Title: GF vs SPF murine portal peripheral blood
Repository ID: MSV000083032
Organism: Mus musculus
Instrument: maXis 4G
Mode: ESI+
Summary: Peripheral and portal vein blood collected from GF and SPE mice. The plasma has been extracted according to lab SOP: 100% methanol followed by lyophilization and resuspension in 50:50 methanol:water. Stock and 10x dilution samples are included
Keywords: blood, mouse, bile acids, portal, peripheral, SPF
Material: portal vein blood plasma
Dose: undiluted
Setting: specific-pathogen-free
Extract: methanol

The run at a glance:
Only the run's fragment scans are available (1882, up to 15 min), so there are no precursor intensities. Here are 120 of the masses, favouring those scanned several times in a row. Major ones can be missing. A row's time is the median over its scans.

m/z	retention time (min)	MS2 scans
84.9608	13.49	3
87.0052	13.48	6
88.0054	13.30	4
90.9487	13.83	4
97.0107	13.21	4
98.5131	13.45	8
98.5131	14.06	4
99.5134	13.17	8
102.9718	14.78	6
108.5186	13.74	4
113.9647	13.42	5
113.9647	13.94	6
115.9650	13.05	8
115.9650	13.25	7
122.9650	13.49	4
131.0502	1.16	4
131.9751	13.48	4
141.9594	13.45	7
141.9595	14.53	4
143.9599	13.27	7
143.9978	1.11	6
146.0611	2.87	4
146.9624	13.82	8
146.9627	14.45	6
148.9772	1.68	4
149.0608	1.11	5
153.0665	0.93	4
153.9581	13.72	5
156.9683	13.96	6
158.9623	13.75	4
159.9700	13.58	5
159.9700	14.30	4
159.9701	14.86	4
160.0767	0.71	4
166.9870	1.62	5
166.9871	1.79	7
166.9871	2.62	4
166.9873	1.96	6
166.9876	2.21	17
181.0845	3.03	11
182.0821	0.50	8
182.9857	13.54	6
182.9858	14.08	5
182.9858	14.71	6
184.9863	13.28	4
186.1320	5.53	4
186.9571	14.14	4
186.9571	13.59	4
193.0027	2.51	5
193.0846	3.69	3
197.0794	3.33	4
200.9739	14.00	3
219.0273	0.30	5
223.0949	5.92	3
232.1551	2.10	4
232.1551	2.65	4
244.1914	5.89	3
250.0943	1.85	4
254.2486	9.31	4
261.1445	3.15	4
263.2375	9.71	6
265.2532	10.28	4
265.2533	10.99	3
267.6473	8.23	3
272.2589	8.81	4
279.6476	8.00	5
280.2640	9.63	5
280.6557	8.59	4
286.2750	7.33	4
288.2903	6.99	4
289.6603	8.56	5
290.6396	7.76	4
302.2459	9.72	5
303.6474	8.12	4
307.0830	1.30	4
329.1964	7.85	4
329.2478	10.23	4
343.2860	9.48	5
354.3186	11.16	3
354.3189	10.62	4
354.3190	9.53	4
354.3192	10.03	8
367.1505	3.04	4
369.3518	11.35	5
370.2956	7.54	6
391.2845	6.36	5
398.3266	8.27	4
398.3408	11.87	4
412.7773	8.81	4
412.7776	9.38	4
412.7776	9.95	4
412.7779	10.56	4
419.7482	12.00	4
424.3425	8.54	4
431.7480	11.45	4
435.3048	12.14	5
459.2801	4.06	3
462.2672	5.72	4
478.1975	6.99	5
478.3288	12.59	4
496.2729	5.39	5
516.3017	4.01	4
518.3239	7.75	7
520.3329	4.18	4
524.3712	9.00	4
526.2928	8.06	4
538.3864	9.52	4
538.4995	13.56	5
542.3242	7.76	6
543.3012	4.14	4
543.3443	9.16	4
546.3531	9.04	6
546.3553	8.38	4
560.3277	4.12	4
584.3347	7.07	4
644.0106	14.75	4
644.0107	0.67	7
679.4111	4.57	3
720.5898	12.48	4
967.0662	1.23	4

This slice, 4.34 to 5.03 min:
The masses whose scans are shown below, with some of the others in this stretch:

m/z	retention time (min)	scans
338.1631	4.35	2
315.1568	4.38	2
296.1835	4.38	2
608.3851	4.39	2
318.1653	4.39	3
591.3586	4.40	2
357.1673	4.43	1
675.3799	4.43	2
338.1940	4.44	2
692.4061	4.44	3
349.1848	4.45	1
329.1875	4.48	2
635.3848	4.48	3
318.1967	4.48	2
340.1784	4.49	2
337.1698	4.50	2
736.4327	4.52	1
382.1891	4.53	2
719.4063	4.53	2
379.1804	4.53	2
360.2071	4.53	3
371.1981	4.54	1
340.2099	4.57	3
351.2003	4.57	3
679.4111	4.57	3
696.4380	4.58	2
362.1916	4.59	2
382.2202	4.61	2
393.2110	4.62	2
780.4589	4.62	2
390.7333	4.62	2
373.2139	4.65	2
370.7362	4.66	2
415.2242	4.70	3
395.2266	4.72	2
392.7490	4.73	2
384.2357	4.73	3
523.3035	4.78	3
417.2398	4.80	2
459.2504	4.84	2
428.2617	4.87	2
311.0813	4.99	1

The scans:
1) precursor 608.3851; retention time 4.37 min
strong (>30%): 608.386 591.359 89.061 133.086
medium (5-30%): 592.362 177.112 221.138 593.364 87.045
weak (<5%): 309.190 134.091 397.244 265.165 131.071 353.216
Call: Ion formula C26H58NO14+; adduct and structure open. A better scan would help confirm this.

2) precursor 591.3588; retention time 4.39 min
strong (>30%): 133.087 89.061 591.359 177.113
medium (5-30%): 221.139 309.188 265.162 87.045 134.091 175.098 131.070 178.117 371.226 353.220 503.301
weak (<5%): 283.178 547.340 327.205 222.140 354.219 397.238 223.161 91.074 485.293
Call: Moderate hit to HO-PEG13-OH, OCCOCCOCCOCCOCCOCCOCCOCCOCCOCCOCCOCCOCCO; C26H54O14 as [M+H]+. The formula is firmer than the structure.
Peak assignments: 591.359 C26H55O14+ (precursor) | 221.139 C10H21O5+ | 177.113 C8H17O4+ | 175.098 C8H15O4+ | 133.087 C6H13O3+ | 89.061 C4H9O2+ | 87.045 C4H7O2+

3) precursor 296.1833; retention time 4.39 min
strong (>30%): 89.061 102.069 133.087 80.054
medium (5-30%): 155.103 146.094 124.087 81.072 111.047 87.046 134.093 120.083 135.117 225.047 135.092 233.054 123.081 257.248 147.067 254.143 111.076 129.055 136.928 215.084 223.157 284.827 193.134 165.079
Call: By mass alone: 133.087 C6H13O3+. Commonly read as 133.087 (polyethylene glycol unit), though other structures fit.

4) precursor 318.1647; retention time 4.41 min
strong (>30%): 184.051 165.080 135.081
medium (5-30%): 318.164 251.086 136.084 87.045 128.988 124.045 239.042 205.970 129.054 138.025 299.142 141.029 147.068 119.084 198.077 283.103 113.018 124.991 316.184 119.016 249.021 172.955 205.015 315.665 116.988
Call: By mass alone: 135.081 C9H11O+, 87.045 C4H7O2+.

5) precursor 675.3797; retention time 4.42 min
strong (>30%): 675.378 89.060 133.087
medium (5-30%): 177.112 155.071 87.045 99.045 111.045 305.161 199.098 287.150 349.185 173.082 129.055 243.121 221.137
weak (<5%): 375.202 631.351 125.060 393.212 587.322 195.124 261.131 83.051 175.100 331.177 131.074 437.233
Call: By mass alone: 173.082 C8H13O4+, 155.071 C8H11O3+, 133.087 C6H13O3+, 111.045 C6H7O2+, 89.060 C4H9O2+. Commonly read as 133.087 (polyethylene glycol unit), 89.060 (polyethylene glycol unit), though other structures fit.

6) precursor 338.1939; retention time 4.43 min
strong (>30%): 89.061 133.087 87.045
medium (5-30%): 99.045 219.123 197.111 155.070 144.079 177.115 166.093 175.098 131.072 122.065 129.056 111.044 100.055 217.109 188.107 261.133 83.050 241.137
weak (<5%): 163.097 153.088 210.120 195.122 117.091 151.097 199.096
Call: By mass alone: 133.087 C6H13O3+, 131.072 C6H11O3+, 129.056 C6H9O3+, 99.045 C5H7O2+, 87.045 C4H7O2+. Commonly read as 133.087 (polyethylene glycol unit), though other structures fit.

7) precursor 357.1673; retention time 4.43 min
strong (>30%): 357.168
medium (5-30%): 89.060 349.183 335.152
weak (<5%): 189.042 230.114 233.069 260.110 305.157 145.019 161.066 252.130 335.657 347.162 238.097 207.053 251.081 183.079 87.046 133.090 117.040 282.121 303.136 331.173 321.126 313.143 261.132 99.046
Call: By mass alone: 89.060 C4H9O2+. Commonly read as 89.060 (polyethylene glycol unit), though other structures fit.

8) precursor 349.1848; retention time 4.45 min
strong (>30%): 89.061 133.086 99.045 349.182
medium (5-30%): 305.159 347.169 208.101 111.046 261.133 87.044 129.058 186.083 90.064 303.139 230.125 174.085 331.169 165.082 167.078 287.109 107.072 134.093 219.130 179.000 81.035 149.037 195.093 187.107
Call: By mass alone: 99.045 C5H7O2+, 87.044 C4H7O2+.

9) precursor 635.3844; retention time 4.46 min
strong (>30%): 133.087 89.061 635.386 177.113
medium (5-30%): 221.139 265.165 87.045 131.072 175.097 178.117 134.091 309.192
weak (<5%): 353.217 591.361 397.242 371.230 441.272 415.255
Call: Tentatively HO-PEG14-OH, OCCOCCOCCOCCOCCOCCOCCOCCOCCOCCOCCOCCOCCOCCO (C28H58O15, [M+H]+). Class: Organooxygen compounds.
Candidates for C28H58O15 [M+H]+, with the chance of each: 68% HO-PEG14-OH, OCCOCCOCCOCCOCCOCCOCCOCCOCCOCCOCCOCCOCCOCCO | 32% other
Peak assignments: 635.386 C28H59O15+ (precursor) | 309.192 C14H29O7+ | 221.139 C10H21O5+ | 177.113 C8H17O4+ | 175.097 C8H15O4+ | 133.087 C6H13O3+ | 131.072 C6H11O3+ | 89.061 C4H9O2+ | 87.045 C4H7O2+

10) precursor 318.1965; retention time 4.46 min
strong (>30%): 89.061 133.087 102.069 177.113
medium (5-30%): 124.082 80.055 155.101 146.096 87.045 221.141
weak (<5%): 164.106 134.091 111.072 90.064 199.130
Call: By mass alone: 89.061 C4H9O2+, 87.045 C4H7O2+. Commonly read as 89.061 (polyethylene glycol unit), though other structures fit.

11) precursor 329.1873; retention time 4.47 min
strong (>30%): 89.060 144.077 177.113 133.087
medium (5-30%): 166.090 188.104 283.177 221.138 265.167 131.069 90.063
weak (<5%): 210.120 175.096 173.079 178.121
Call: By mass alone: 133.087 C6H13O3+, 89.060 C4H9O2+. Commonly read as 133.087 (polyethylene glycol unit), 89.060 (polyethylene glycol unit), though other structures fit.

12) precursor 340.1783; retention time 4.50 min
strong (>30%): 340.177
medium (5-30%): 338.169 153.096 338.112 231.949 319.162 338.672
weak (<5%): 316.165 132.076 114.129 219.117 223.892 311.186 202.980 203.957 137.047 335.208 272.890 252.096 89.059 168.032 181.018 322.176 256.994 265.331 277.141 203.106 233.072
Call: By mass alone: 137.047 C5H5N4O+, 114.129 C7H16N+.

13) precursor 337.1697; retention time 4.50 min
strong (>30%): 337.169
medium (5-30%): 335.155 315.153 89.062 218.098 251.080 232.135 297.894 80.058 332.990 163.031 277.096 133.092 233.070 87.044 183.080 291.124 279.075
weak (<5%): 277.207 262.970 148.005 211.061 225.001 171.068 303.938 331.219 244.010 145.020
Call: By mass alone: 87.044 C4H7O2+.

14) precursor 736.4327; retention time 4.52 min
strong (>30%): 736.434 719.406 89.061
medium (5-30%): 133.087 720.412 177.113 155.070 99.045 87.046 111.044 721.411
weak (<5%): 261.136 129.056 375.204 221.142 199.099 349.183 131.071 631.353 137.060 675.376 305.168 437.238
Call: Tentative composition C32H66NO17+.

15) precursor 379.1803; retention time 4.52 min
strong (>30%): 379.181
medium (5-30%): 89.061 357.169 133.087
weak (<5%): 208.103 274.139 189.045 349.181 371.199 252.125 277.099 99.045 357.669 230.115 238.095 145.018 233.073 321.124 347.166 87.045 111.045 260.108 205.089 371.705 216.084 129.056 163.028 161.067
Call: By mass alone: 133.087 C6H13O3+, 129.056 C6H9O3+, 111.045 C6H7O2+, 99.045 C5H7O2+, 87.045 C4H7O2+. Commonly read as 133.087 (polyethylene glycol unit), though other structures fit.

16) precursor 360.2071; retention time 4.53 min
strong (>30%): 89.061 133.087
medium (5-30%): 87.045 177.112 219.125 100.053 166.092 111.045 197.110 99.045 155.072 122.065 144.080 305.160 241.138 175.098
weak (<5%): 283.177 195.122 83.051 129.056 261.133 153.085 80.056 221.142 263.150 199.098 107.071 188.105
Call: By mass alone: 133.087 C6H13O3+, 111.045 C6H7O2+, 99.045 C5H7O2+, 87.045 C4H7O2+. Commonly read as 133.087 (polyethylene glycol unit), though other structures fit.

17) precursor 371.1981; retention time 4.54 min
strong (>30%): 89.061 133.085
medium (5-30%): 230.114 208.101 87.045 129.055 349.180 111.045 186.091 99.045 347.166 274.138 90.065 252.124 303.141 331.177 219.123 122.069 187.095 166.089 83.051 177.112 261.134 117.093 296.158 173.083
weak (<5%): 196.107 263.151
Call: By mass alone: 173.083 C9H9N4+, 129.055 C6H9O3+, 111.045 C6H7O2+, 99.045 C5H7O2+, 89.061 C4H9O2+. Commonly read as 89.061 (polyethylene glycol unit), though other structures fit.

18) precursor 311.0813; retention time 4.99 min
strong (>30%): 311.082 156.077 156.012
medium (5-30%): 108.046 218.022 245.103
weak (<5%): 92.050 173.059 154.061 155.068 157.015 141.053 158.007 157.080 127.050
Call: Sulfadimethoxine, C12H14N4O4S, [M+H]+, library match (level 2). SMILES c1c(NS(=O)(=O)c2ccc(N)cc2)nc(OC)nc1OC Alternative with the same formula: Sulfadoxine (COc1ncnc(NS(=O)(=O)c2ccc(N)cc2)c1OC).
Peak assignments: 311.082 C12H15N4O4S+ (precursor) | 156.077 C6H10N3O2+ | 156.012 C6H6NO2S+ | 108.046 C6H6NO+ | 92.050 C6H6N+

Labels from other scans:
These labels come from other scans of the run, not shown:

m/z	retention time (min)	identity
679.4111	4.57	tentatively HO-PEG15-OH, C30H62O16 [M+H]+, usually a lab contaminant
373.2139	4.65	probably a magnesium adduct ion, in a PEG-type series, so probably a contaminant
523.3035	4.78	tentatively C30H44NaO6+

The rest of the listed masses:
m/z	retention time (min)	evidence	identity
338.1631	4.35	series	probably an ethoxylated polymer, in a series 44.026 Da apart in neutral mass
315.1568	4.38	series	probably an ethoxylated polymer, in a series 44.026 Da apart in neutral mass
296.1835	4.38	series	probably an ethoxylated polymer, in a series 44.026 Da apart in neutral mass
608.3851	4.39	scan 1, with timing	probably [M+NH4]+ of the molecule that gives 591.3586 (tentatively HO-PEG13-OH or an isomer), usually a lab contaminant
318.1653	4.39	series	probably an ethoxylated polymer, in a series 44.026 Da apart in neutral mass
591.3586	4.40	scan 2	tentatively HO-PEG13-OH or an isomer, C26H54O14 [M+H]+, usually a lab contaminant
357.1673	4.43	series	probably an ethoxylated polymer, in a series 44.026 Da apart in neutral mass
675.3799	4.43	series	probably an ethoxylated polymer, in a series 44.026 Da apart in neutral mass
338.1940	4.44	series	probably an ethoxylated polymer, in a series 44.026 Da apart in neutral mass
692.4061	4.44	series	probably an ethoxylated polymer, in a series 44.026 Da apart in neutral mass
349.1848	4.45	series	probably an ethoxylated polymer, in a series 44.026 Da apart in neutral mass
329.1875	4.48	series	probably an ethoxylated polymer, in a series 44.026 Da apart in neutral mass
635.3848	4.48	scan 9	tentatively HO-PEG14-OH, C28H58O15 [M+H]+, usually a lab contaminant
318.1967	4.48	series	probably an ethoxylated polymer, in a series 44.026 Da apart in neutral mass
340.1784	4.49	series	probably an ethoxylated polymer, in a series 44.026 Da apart in neutral mass
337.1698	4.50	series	probably an ethoxylated polymer, in a series 44.026 Da apart in neutral mass
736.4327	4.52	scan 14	tentatively C32H66NO17+, in a PEG-type series, so probably a contaminant
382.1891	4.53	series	probably an ethoxylated polymer, in a series 44.026 Da apart in neutral mass
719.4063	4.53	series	probably an ethoxylated polymer, in a series 44.026 Da apart in neutral mass
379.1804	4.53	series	probably an ethoxylated polymer, in a series 44.026 Da apart in neutral mass
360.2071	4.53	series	probably an ethoxylated polymer, in a series 44.026 Da apart in neutral mass
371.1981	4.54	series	probably an ethoxylated polymer, in a series 44.026 Da apart in neutral mass
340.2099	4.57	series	probably an ethoxylated polymer, in a series 44.026 Da apart in neutral mass
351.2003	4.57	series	probably an ethoxylated polymer, in a series 44.026 Da apart in neutral mass
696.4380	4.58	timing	probably [M+NH4]+ of the molecule that gives 679.4111 (tentatively HO-PEG15-OH), usually a lab contaminant
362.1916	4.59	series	probably an ethoxylated polymer, in a series 44.026 Da apart in neutral mass
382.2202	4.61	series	probably an ethoxylated polymer, in a series 44.026 Da apart in neutral mass
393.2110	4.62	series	probably an ethoxylated polymer, in a series 44.026 Da apart in neutral mass
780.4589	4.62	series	probably an ethoxylated polymer, in a series 44.026 Da apart in neutral mass
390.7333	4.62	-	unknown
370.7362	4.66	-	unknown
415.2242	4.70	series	probably an ethoxylated polymer, in a series 44.026 Da apart in neutral mass
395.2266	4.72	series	probably an ethoxylated polymer, in a series 44.026 Da apart in neutral mass
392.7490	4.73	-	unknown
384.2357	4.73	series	probably an ethoxylated polymer, in a series 44.026 Da apart in neutral mass
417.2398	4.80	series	probably an ethoxylated polymer, in a series 44.026 Da apart in neutral mass
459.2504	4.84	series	probably an ethoxylated polymer, in a series 44.026 Da apart in neutral mass
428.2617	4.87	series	probably an ethoxylated polymer, in a series 44.026 Da apart in neutral mass
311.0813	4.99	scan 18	putatively Sulfadimethoxine or an isomer, C12H14N4O4S [M+H]+, often an added standard

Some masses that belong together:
- At 4.40 min, 2 masses probably come from one molecule, tentatively HO-PEG13-OH or an isomer (C26H54O14), usually a lab contaminant: 591.3586 [M+H]+ and 608.3851 [M+NH4]+.
- At 4.57 min, 2 masses probably come from one molecule, tentatively HO-PEG15-OH (C30H62O16), usually a lab contaminant: 679.4111 [M+H]+ and 696.4380 [M+NH4]+.